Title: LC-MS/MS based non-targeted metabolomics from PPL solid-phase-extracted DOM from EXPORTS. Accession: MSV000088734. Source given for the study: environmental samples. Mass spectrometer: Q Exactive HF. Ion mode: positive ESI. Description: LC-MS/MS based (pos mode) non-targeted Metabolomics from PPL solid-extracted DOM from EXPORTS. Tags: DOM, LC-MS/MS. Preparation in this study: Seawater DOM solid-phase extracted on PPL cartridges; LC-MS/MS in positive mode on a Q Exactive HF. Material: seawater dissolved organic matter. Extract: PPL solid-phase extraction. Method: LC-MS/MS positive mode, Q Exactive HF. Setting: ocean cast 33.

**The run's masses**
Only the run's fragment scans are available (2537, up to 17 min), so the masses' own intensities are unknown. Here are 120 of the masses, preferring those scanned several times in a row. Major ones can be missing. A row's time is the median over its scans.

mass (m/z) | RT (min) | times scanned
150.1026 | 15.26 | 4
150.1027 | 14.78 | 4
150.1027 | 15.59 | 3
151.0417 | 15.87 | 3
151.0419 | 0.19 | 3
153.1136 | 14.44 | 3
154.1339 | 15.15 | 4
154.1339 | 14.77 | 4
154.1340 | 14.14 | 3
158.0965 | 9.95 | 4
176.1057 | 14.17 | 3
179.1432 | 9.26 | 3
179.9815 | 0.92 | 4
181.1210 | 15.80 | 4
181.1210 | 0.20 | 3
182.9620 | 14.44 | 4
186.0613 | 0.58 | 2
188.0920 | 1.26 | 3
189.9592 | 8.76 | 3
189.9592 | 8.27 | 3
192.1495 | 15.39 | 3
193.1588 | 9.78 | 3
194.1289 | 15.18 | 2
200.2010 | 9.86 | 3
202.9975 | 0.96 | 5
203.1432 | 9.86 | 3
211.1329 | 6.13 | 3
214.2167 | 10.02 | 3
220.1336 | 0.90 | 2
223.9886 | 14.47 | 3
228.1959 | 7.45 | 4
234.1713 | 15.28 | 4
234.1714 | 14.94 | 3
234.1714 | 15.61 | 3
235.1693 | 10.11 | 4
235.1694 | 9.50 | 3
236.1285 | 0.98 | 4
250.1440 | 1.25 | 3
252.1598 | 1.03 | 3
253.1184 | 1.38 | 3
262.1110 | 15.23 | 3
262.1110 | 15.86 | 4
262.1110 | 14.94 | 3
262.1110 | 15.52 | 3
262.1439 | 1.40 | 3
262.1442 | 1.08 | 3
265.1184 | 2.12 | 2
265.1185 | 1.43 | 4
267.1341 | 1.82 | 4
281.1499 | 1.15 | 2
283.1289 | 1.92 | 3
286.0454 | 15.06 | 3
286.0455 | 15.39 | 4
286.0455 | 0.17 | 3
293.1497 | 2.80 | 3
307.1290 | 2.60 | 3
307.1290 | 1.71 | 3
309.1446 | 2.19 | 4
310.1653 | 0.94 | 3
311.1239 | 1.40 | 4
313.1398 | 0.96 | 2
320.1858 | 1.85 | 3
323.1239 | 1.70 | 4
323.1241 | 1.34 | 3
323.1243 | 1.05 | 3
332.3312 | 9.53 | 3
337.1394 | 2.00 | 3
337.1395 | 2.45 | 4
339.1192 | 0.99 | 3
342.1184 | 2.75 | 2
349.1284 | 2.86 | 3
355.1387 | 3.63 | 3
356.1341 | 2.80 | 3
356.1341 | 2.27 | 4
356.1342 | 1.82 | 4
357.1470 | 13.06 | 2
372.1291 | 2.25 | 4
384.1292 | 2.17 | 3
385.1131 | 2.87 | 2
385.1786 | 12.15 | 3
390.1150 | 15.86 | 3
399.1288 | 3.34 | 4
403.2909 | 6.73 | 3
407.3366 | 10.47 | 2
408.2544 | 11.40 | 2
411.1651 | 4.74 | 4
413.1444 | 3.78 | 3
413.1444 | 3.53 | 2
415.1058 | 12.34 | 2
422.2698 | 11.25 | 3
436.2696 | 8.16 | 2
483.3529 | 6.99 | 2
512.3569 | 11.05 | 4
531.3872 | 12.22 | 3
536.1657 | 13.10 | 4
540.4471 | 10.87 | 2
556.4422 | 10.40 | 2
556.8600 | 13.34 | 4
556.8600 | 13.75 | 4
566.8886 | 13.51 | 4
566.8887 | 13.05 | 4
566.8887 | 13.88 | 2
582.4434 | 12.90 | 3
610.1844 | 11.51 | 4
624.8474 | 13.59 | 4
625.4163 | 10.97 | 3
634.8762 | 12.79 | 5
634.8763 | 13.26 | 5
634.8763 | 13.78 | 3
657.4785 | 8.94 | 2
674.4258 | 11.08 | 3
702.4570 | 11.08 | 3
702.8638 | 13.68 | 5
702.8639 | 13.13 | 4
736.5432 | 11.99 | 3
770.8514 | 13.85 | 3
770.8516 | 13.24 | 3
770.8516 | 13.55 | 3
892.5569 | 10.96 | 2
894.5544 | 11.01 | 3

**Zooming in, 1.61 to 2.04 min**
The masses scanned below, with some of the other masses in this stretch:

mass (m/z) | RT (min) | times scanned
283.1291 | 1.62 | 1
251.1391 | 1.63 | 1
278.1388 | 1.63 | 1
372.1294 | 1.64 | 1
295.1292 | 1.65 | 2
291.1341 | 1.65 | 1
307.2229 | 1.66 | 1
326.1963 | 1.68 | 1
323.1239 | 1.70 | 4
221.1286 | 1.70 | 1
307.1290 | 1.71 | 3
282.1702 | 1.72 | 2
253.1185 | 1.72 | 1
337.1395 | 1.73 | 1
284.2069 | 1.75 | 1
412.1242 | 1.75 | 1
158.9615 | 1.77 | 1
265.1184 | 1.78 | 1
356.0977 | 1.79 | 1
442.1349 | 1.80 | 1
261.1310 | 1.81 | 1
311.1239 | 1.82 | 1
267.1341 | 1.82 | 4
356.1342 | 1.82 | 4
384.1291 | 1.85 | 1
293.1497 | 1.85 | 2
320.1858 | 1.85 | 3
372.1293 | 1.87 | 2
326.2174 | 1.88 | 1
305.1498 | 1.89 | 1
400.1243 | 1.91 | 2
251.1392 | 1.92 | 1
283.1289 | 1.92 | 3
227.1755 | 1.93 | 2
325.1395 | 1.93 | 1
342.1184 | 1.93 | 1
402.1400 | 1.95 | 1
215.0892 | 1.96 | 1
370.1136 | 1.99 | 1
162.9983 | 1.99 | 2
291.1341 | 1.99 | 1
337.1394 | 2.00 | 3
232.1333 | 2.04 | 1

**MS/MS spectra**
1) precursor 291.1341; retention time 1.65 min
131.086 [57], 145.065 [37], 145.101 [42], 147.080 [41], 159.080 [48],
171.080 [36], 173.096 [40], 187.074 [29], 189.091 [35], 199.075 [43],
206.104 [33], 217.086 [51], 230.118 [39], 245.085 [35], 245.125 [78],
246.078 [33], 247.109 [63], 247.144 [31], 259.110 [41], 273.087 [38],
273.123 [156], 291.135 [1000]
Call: Ion C15H19N2O4+, likely [M+H]+ of C15H18N2O4; structure open. Confidence 0.79.
Annotated peaks:
  291.135 = C15H19N2O4+ (precursor)
  247.144 = C14H19N2O2+ loss of CO2
  247.109 = C13H15N2O3+ loss of C2H4O
  230.118 = C14H16NO2+ loss of CH3NO2
  217.086 = C13H13O3+ loss of C2H6N2O
  189.091 = C12H13O2+
  173.096 = C12H13O+
  159.080 = C11H11O+
  147.080 = C10H11O+
  145.101 = C11H13+
  145.065 = C10H9O+
  131.086 = C10H11+

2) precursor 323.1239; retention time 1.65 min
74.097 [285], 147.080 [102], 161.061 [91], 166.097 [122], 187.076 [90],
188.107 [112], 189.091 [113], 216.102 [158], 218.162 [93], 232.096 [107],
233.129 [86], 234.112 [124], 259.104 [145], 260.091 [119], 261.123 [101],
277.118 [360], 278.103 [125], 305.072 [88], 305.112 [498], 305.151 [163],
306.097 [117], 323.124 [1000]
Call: Best ion formula, uncertain: C15H19N2O6+. Confidence 0.55.
Annotated peaks:
  323.124 = C15H19N2O6+ (precursor)
  306.097 = C15H16NO6+ loss of NH3
  278.103 = C14H16NO5+ loss of CH3NO
  233.129 = C13H17N2O2+ loss of C2H2O4
  216.102 = C13H14NO2+
  189.091 = C12H13O2+
  188.107 = C12H14NO+
  187.076 = C12H11O2+
  161.061 = C10H9O2+
  147.080 = C10H11O+
  74.097 = C4H12N+

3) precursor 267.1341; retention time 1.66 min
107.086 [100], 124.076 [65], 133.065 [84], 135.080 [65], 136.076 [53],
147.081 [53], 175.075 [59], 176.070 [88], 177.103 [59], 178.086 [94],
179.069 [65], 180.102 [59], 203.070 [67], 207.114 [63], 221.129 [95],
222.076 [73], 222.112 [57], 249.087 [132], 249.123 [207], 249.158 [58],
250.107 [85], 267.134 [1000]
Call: Best ion formula, uncertain: C13H19N2O4+. Confidence 0.61.
Annotated peaks:
  267.134 = C13H19N2O4+ (precursor)
  250.107 = C13H16NO4+ loss of NH3
  222.076 = C11H12NO4+ loss of C2H7N
  221.129 = C12H17N2O2+ loss of CH2O2
  207.114 = C11H15N2O2+ loss of C2H4O2
  203.070 = C12H11O3+
  180.102 = C10H14NO2+ loss of C3H5NO2
  178.086 = C10H12NO2+ loss of C3H7NO2
  177.103 = C10H13N2O+ loss of C3H6O3
  176.070 = C10H10NO2+ loss of C3H9NO2
  175.075 = C11H11O2+ loss of C2H8N2O2
  147.081 = C10H11O+
  136.076 = C8H10NO+
  135.080 = C9H11O+
  133.065 = C9H9O+
  124.076 = C7H10NO+
  107.086 = C8H11+
Structure candidates for C13H18N2O4 [M+H]+, most likely first:
  COc1cc(OC)nc(C2CCCCC2C(=O)O)n1, p=0.19
  something else, p=0.81

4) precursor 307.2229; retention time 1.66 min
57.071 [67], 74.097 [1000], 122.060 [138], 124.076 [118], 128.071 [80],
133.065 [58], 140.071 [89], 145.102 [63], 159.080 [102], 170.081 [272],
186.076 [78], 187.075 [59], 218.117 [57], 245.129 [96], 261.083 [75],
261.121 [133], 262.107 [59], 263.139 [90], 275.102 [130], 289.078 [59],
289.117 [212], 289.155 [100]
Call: Fragments with one fitting formula: 145.102 C11H13+, 74.097 C4H12N+.

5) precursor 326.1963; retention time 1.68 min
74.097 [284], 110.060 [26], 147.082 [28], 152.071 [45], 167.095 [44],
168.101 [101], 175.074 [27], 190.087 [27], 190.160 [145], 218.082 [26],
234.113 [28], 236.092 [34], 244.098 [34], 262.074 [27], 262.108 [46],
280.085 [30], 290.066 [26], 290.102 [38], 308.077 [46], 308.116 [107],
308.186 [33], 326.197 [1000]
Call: Best ion formula, uncertain: C17H28NO5+. This ion alone may not settle the call. Confidence 0.66.
Annotated peaks:
  326.197 = C17H28NO5+ (precursor)
  308.186 = C17H26NO4+ loss of H2O
  190.160 = C13H20N+
  167.095 = C9H13NO2+•
  152.071 = C8H10NO2+
  147.082 = C10H11O+
  110.060 = C6H8NO+
  74.097 = C4H12N+

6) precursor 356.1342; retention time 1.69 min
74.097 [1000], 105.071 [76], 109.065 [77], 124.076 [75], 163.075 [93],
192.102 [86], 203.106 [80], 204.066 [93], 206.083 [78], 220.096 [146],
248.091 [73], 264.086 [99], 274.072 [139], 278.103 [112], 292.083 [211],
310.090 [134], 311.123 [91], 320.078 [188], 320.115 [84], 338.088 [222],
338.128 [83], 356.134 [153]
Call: Best ion formula, uncertain: C16H22NO8+. Confidence 0.66.
Annotated peaks:
  356.134 = C16H22NO8+ (precursor)
  292.083 = C14H14NO6+
  278.103 = C14H16NO5+ loss of C2H6O3
  274.072 = C14H12NO5+
  204.066 = C11H10NO3+
  192.102 = C11H14NO2+
  163.075 = C10H11O2+
  124.076 = C7H10NO+
  109.065 = C7H9O+
  105.071 = C8H9+
  74.097 = C4H12N+

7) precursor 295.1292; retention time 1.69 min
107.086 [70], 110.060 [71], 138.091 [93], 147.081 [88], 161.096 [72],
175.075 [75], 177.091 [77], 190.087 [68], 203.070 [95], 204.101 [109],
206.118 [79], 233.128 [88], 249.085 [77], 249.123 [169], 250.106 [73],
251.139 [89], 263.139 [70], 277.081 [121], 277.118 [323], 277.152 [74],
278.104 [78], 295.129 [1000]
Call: Ion C14H19N2O5+, likely [M+H]+ of C14H18N2O5; structure open. Confidence 0.87.
Annotated peaks:
  295.129 = C14H19N2O5+ (precursor)
  278.104 = C14H16NO5+ loss of NH3
  206.118 = C12H16NO2+ loss of C2H3NO3
  190.087 = C11H12NO2+
  177.091 = C11H13O2+
  161.096 = C11H13O+
  147.081 = C10H11O+
  138.091 = C8H12NO+
  110.060 = C6H8NO+
  107.086 = C8H11+

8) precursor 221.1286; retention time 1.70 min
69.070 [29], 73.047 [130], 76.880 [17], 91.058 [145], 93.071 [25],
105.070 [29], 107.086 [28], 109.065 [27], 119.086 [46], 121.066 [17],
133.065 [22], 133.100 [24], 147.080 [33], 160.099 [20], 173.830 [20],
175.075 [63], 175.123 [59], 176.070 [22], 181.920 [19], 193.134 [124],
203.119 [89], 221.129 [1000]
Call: The ion is C12H17N2O2+. Confidence 0.98.
Annotated peaks:
  221.129 = C12H17N2O2+ (precursor)
  203.119 = C12H15N2O+ loss of H2O
  193.134 = C11H17N2O+ loss of CO
  176.070 = C10H10NO2+ loss of C2H7N
  175.123 = C11H15N2+ loss of CH2O2
  175.075 = C11H11O2+ loss of CH6N2
  147.080 = C10H11O+ loss of C2H6N2O
  133.065 = C9H9O+ loss of C3H8N2O
  121.066 = C8H9O+
  119.086 = C9H11+
  109.065 = C7H9O+
  107.086 = C8H11+
  105.070 = C8H9+
  93.071 = C7H9+
  69.070 = C5H9+

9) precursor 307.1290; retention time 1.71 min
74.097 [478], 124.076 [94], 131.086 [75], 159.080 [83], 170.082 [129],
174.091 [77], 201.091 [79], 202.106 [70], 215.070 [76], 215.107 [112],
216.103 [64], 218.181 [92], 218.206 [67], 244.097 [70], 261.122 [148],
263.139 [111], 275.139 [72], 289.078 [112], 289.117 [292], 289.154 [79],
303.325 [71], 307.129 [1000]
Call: Ion C15H19N2O5+, likely [M+H]+ of C15H18N2O5; structure open. Confidence 0.75.
Annotated peaks:
  307.129 = C15H19N2O5+ (precursor)
  263.139 = C14H19N2O3+ loss of CO2
  244.097 = C14H14NO3+ loss of CH5NO2
  216.103 = C13H14NO2+ loss of C2H5NO3
  215.107 = C14H15O2+ loss of CH4N2O3
  215.070 = C13H11O3+ loss of C2H8N2O2
  201.091 = C13H13O2+
  174.091 = C11H12NO+
  170.082 = C8H12NO3+
  159.080 = C11H11O+
  131.086 = C10H11+
  124.076 = C7H10NO+
  74.097 = C4H12N+

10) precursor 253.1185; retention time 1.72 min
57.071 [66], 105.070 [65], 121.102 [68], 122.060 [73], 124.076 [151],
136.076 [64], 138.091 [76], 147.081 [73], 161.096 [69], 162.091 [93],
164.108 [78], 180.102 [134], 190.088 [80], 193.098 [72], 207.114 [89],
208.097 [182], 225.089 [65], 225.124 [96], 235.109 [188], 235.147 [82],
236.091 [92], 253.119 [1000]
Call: Ion C12H17N2O4+, likely [M+H]+ of C12H16N2O4; structure open. Confidence 0.72.
Annotated peaks:
  253.119 = C12H17N2O4+ (precursor)
  235.109 = C12H15N2O3+ loss of H2O
  225.124 = C11H17N2O3+ loss of CO
  208.097 = C11H14NO3+ loss of CH3NO
  207.114 = C11H15N2O2+ loss of CH2O2
  193.098 = C10H13N2O2+ loss of C2H4O2
  190.088 = C11H12NO2+ loss of CH5NO2
  180.102 = C10H14NO2+ loss of C2H3NO2
  164.108 = C10H14NO+ loss of C2H3NO3
  162.091 = C10H12NO+ loss of C2H5NO3
  161.096 = C11H13O+ loss of CH4N2O3
  147.081 = C10H11O+
  138.091 = C8H12NO+
  136.076 = C8H10NO+
  124.076 = C7H10NO+
  122.060 = C7H8NO+
  121.102 = C9H13+
  105.070 = C8H9+
  57.071 = C4H9+
Structure candidates for C12H16N2O4 [M+H]+, most likely first:
  3-[4-(2,5-dioxopyrrolidin-3-yl)butyl]pyrrolidine-2,5-dione, O=C1CC(CCCCC2CC(=O)NC2=O)C(=O)N1, p=0.19
  3-[2-(2,6-dioxopiperidin-3-yl)ethyl]piperidine-2,6-dione, O=C1CCC(CCC2CCC(=O)NC2=O)C(=O)N1, p=0.07
  CCC1(C2=CC(O)CCC2)C(=O)NC(=O)NC1=O, p=0.04
  4-[2-(2,6-dioxopiperidin-4-yl)ethyl]piperidine-2,6-dione, O=C1CC(CCC2CC(=O)NC(=O)C2)CC(=O)N1, p=0.03
  something else, p=0.67

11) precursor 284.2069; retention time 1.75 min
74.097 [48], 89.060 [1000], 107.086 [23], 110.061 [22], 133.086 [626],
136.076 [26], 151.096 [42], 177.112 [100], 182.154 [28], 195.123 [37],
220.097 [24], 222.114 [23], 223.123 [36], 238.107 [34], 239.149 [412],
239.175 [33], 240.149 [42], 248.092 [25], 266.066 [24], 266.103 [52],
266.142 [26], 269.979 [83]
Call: [M+NH4]+ of C12H26O6; best candidate, uncertain: 3,6,9,12,15-Pentaoxaheptadecan-1-ol, CCOCCOCCOCCOCCOCCO. Confidence 0.53.
Annotated peaks:
  239.149 = C10H23O6+ loss of C2H7N
  151.096 = C6H15O4+
  133.086 = C6H13O3+
  89.060 = C4H9O2+
Structure candidates for C12H26O6 [M+NH4]+, most likely first:
  3,6,9,12,15-Pentaoxaheptadecan-1-ol, CCOCCOCCOCCOCCOCCO, p=0.53
  something else, p=0.47

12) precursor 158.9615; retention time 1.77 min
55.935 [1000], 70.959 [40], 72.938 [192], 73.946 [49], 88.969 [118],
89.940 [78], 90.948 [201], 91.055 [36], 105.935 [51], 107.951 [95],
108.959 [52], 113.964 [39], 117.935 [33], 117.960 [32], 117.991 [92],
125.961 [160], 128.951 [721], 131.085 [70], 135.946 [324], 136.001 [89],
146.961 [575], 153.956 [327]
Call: Reads as salt cluster ion. Confidence 0.80.

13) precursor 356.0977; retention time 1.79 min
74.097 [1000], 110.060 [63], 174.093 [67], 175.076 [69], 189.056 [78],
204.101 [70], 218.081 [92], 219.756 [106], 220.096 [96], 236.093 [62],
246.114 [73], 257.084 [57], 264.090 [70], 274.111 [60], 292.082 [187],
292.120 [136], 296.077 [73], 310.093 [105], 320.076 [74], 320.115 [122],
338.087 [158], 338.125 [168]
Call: Best ion formula, uncertain: C15H18NO9+. Confidence 0.63.
Annotated peaks:
  338.087 = C15H16NO8+ loss of H2O
  310.093 = C14H16NO7+ loss of CH2O2
  296.077 = C13H14NO7+ loss of C2H4O2
  292.082 = C14H14NO6+ loss of CH2O2 + H2O
  236.093 = C12H14NO4+
  218.081 = C12H12NO3+
  189.056 = C11H9O3+
  175.076 = C11H11O2+
  174.093 = C11H12NO+
  110.060 = C6H8NO+
  74.097 = C4H12N+

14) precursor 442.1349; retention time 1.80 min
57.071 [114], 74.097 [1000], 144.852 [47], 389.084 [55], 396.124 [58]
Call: Fragments with one fitting formula: 74.097 C4H12N+. Candidate ion formulas, none certain: C19H24NO11+, score 0.42.

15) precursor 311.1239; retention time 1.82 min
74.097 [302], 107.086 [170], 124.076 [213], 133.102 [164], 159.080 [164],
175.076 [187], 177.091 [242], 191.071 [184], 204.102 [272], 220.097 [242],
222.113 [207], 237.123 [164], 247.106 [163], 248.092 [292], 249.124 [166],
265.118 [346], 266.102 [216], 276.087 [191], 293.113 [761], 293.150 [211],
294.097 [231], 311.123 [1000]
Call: The ion is C14H19N2O6+. Confidence 0.98.
Annotated peaks:
  311.123 = C14H19N2O6+ (precursor)
  276.087 = C14H14NO5+ loss of H2O + NH3
  266.102 = C13H16NO5+ loss of CH3NO
  265.118 = C13H17N2O4+ loss of CH2O2
  249.124 = C13H17N2O3+ loss of CH2O3
  248.092 = C13H14NO4+ loss of CH5NO2
  222.113 = C12H16NO3+ loss of C2H3NO3
  220.097 = C12H14NO3+ loss of C2H5NO3
  204.102 = C12H14NO2+
  191.071 = C11H11O3+
  177.091 = C11H13O2+
  175.076 = C11H11O2+
  159.080 = C11H11O+
  133.102 = C10H13+
  124.076 = C7H10NO+
  107.086 = C8H11+
  74.097 = C4H12N+

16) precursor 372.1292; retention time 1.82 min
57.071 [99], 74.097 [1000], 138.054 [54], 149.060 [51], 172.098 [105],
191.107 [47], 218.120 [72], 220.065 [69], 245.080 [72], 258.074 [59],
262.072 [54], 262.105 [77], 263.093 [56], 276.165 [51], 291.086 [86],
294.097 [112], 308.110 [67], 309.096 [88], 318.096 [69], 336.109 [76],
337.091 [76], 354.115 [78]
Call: Best ion formula, uncertain: C16H22NO9+. Confidence 0.73.
Annotated peaks:
  336.109 = C16H18NO7+ loss of 2 H2O
  294.097 = C14H16NO6+ loss of C2H6O3
  263.093 = C14H15O5+
  262.072 = C13H12NO5+
  191.107 = C12H15O2+
  172.098 = C8H14NO3+
  149.060 = C9H9O2+
  138.054 = C7H8NO2+
  74.097 = C4H12N+
  57.071 = C4H9+
Structure candidates for C16H21NO9 [M+H]+, most likely first:
  O=C(O)c1cc(NCCC2OC(CO)C(O)C(O)C2O)cc(C(=O)O)c1, p=0.17
  something else, p=0.83

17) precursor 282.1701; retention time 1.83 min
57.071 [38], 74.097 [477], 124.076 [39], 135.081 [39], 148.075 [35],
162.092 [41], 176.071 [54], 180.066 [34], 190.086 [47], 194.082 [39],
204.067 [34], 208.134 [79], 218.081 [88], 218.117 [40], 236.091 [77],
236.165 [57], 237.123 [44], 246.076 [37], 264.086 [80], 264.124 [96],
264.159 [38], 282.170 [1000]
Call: The ion is C15H24NO4+. Confidence 0.99.
Annotated peaks:
  282.170 = C15H24NO4+ (precursor)
  236.165 = C14H22NO2+ loss of CH2O2
  208.134 = C12H18NO2+ loss of C3H6O2
  194.082 = C10H12NO3+ loss of C5H12O
  180.066 = C9H10NO3+
  162.092 = C10H12NO+
  148.075 = C9H10NO+
  135.081 = C9H11O+
  124.076 = C7H10NO+
  74.097 = C4H12N+
  57.071 = C4H9+

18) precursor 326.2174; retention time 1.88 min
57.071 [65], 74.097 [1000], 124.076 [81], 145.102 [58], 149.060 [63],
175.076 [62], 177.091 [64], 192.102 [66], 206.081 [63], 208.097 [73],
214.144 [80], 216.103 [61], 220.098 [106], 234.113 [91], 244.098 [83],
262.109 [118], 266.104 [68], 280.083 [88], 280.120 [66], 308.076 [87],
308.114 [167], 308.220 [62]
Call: Fragments with one fitting formula: 124.076 C7H10NO+, 74.097 C4H12N+. Candidate ion formulas, none certain: C14H32NO7+, score 0.14.

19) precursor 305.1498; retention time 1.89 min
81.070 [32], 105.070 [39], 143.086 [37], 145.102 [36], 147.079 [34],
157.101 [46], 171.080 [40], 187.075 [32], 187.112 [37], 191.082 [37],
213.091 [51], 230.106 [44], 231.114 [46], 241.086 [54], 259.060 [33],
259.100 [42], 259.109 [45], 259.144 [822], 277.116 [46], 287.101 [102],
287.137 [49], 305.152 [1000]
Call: The ion is C16H21N2O4+. Confidence 0.95.
Annotated peaks:
  305.152 = C16H21N2O4+ (precursor)
  259.144 = C15H19N2O2+ loss of CH2O2
  259.109 = C14H15N2O3+ loss of C2H6O
  231.114 = C13H15N2O2+ loss of C3H6O2
  213.091 = C14H13O2+ loss of C2H8N2O2
  191.082 = C10H11N2O2+
  187.112 = C13H15O+
  171.080 = C12H11O+
  157.101 = C12H13+
  145.102 = C11H13+
  143.086 = C11H11+
  105.070 = C8H9+

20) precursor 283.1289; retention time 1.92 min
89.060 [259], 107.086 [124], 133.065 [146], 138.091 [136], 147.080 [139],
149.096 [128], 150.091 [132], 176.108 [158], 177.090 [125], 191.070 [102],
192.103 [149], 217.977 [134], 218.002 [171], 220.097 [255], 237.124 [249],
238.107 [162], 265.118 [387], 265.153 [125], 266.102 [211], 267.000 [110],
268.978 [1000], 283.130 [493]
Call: Best ion formula, uncertain: C13H19N2O5+. Confidence 0.55.
Annotated peaks:
  283.130 = C13H19N2O5+ (precursor)
  265.118 = C13H17N2O4+ loss of H2O
  238.107 = C12H16NO4+ loss of CH3NO
  237.124 = C12H17N2O3+ loss of CH2O2
  220.097 = C12H14NO3+ loss of CH5NO2
  192.103 = C11H14NO2+ loss of C2H5NO3
  176.108 = C11H14NO+
  150.091 = C9H12NO+
  149.096 = C10H13O+
  147.080 = C10H11O+
  138.091 = C8H12NO+
  133.065 = C9H9O+
  107.086 = C8H11+
  89.060 = C4H9O2+

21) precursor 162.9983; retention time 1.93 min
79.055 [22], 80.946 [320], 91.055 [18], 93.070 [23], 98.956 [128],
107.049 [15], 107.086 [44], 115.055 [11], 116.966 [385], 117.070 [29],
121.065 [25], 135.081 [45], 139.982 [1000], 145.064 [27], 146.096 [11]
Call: Reads as inorganic or metal-containing ion. Confidence 0.80.

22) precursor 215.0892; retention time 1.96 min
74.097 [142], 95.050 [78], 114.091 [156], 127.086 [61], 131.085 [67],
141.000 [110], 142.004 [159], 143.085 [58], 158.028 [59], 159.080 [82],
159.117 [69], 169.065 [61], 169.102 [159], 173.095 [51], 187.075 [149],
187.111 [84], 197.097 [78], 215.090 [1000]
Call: The ion is C8H16NaO5+. This ion alone may not settle the call.

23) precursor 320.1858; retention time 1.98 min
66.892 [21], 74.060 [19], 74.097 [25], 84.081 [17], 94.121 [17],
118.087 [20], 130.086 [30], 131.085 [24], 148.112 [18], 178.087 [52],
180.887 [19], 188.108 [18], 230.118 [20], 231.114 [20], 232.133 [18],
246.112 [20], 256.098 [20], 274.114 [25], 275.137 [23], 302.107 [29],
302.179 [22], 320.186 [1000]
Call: Ion C18H26NO4+, likely [M+H]+ of C18H25NO4; structure open. Confidence 0.76.
Annotated peaks:
  320.186 = C18H26NO4+ (precursor)
  232.133 = C14H18NO2+ loss of C4H8O2
  230.118 = C14H16NO2+ loss of C4H10O2
  188.108 = C12H14NO+
  178.087 = C10H12NO2+
  148.112 = C10H14N+
  130.086 = C6H12NO2+
  118.087 = C5H12NO2+
  84.081 = C5H10N+
  74.097 = C4H12N+
  74.060 = C3H8NO+

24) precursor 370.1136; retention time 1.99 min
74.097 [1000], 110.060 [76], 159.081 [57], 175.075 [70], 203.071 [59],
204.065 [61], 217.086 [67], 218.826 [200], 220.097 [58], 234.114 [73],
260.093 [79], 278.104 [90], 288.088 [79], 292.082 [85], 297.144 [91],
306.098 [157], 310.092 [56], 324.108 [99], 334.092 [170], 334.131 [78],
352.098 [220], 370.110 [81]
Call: Best ion formula, uncertain: C16H20NO9+. Confidence 0.84.
Annotated peaks:
  370.110 = C16H20NO9+ (precursor)
  324.108 = C15H18NO7+ loss of CH2O2
  306.098 = C15H16NO6+ loss of CH2O2 + H2O
  292.082 = C14H14NO6+ loss of C2H6O3
  288.088 = C15H14NO5+
  278.104 = C14H16NO5+ loss of C2H4O4
  260.093 = C14H14NO4+
  234.114 = C13H16NO3+
  220.097 = C12H14NO3+
  217.086 = C13H13O3+
  204.065 = C11H10NO3+
  203.071 = C12H11O3+
  159.081 = C11H11O+
  110.060 = C6H8NO+
  74.097 = C4H12N+

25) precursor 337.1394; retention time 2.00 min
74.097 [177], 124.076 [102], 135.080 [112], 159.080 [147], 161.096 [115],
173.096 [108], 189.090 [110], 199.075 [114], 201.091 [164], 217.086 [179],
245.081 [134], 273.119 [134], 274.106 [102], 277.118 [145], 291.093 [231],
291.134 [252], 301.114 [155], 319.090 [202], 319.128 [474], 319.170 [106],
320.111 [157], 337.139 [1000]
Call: Best ion formula, uncertain: C16H21N2O6+. This scan alone may not settle the call.

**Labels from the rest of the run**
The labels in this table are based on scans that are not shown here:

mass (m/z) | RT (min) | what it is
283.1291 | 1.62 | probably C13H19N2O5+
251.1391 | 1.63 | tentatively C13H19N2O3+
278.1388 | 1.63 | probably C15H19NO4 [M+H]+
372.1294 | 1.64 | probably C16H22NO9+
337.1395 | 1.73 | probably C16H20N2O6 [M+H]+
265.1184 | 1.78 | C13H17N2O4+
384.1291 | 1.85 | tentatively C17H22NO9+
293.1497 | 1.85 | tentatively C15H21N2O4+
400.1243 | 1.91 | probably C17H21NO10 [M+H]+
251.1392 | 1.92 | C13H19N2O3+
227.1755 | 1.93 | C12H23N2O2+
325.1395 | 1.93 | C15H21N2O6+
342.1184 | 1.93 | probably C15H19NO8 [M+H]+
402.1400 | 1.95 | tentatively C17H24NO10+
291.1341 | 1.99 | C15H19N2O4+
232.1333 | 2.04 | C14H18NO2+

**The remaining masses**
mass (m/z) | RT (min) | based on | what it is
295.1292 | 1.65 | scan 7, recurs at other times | probably C14H18N2O5 [M+H]+ (perhaps background, or a peak's tail)
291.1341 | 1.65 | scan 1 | probably C15H18N2O4 [M+H]+
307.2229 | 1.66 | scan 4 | not assigned
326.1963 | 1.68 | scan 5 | tentatively C17H28NO5+
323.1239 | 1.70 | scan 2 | tentatively C15H19N2O6+
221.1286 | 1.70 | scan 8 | C12H17N2O2+
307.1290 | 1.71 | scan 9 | probably C15H18N2O5 [M+H]+
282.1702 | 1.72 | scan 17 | C15H24NO4+
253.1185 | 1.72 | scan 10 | probably C12H16N2O4 [M+H]+
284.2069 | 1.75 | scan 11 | tentatively 3,6,9,12,15-Pentaoxaheptadecan-1-ol, C12H26O6 [M+NH4]+, usually a lab contaminant
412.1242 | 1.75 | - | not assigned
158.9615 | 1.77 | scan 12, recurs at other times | probably a salt cluster ion (perhaps background, or a peak's tail)
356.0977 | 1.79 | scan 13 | tentatively C15H18NO9+
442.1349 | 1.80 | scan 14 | not assigned
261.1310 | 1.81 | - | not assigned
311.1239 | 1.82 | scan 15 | C14H19N2O6+
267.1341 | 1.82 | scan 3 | tentatively C13H19N2O4+
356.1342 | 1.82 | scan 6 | tentatively C16H22NO8+
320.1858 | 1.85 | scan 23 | probably C18H25NO4 [M+H]+
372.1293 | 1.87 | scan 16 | tentatively C16H22NO9+
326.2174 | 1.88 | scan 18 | not assigned
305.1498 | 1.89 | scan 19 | C16H21N2O4+
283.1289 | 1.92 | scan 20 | tentatively C13H19N2O5+
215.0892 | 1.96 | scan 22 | probably C8H16NaO5+
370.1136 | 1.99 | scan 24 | tentatively C16H20NO9+
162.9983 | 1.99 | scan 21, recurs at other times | probably an inorganic or metal-containing ion (perhaps background, or a peak's tail)
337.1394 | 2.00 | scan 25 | tentatively C16H21N2O6+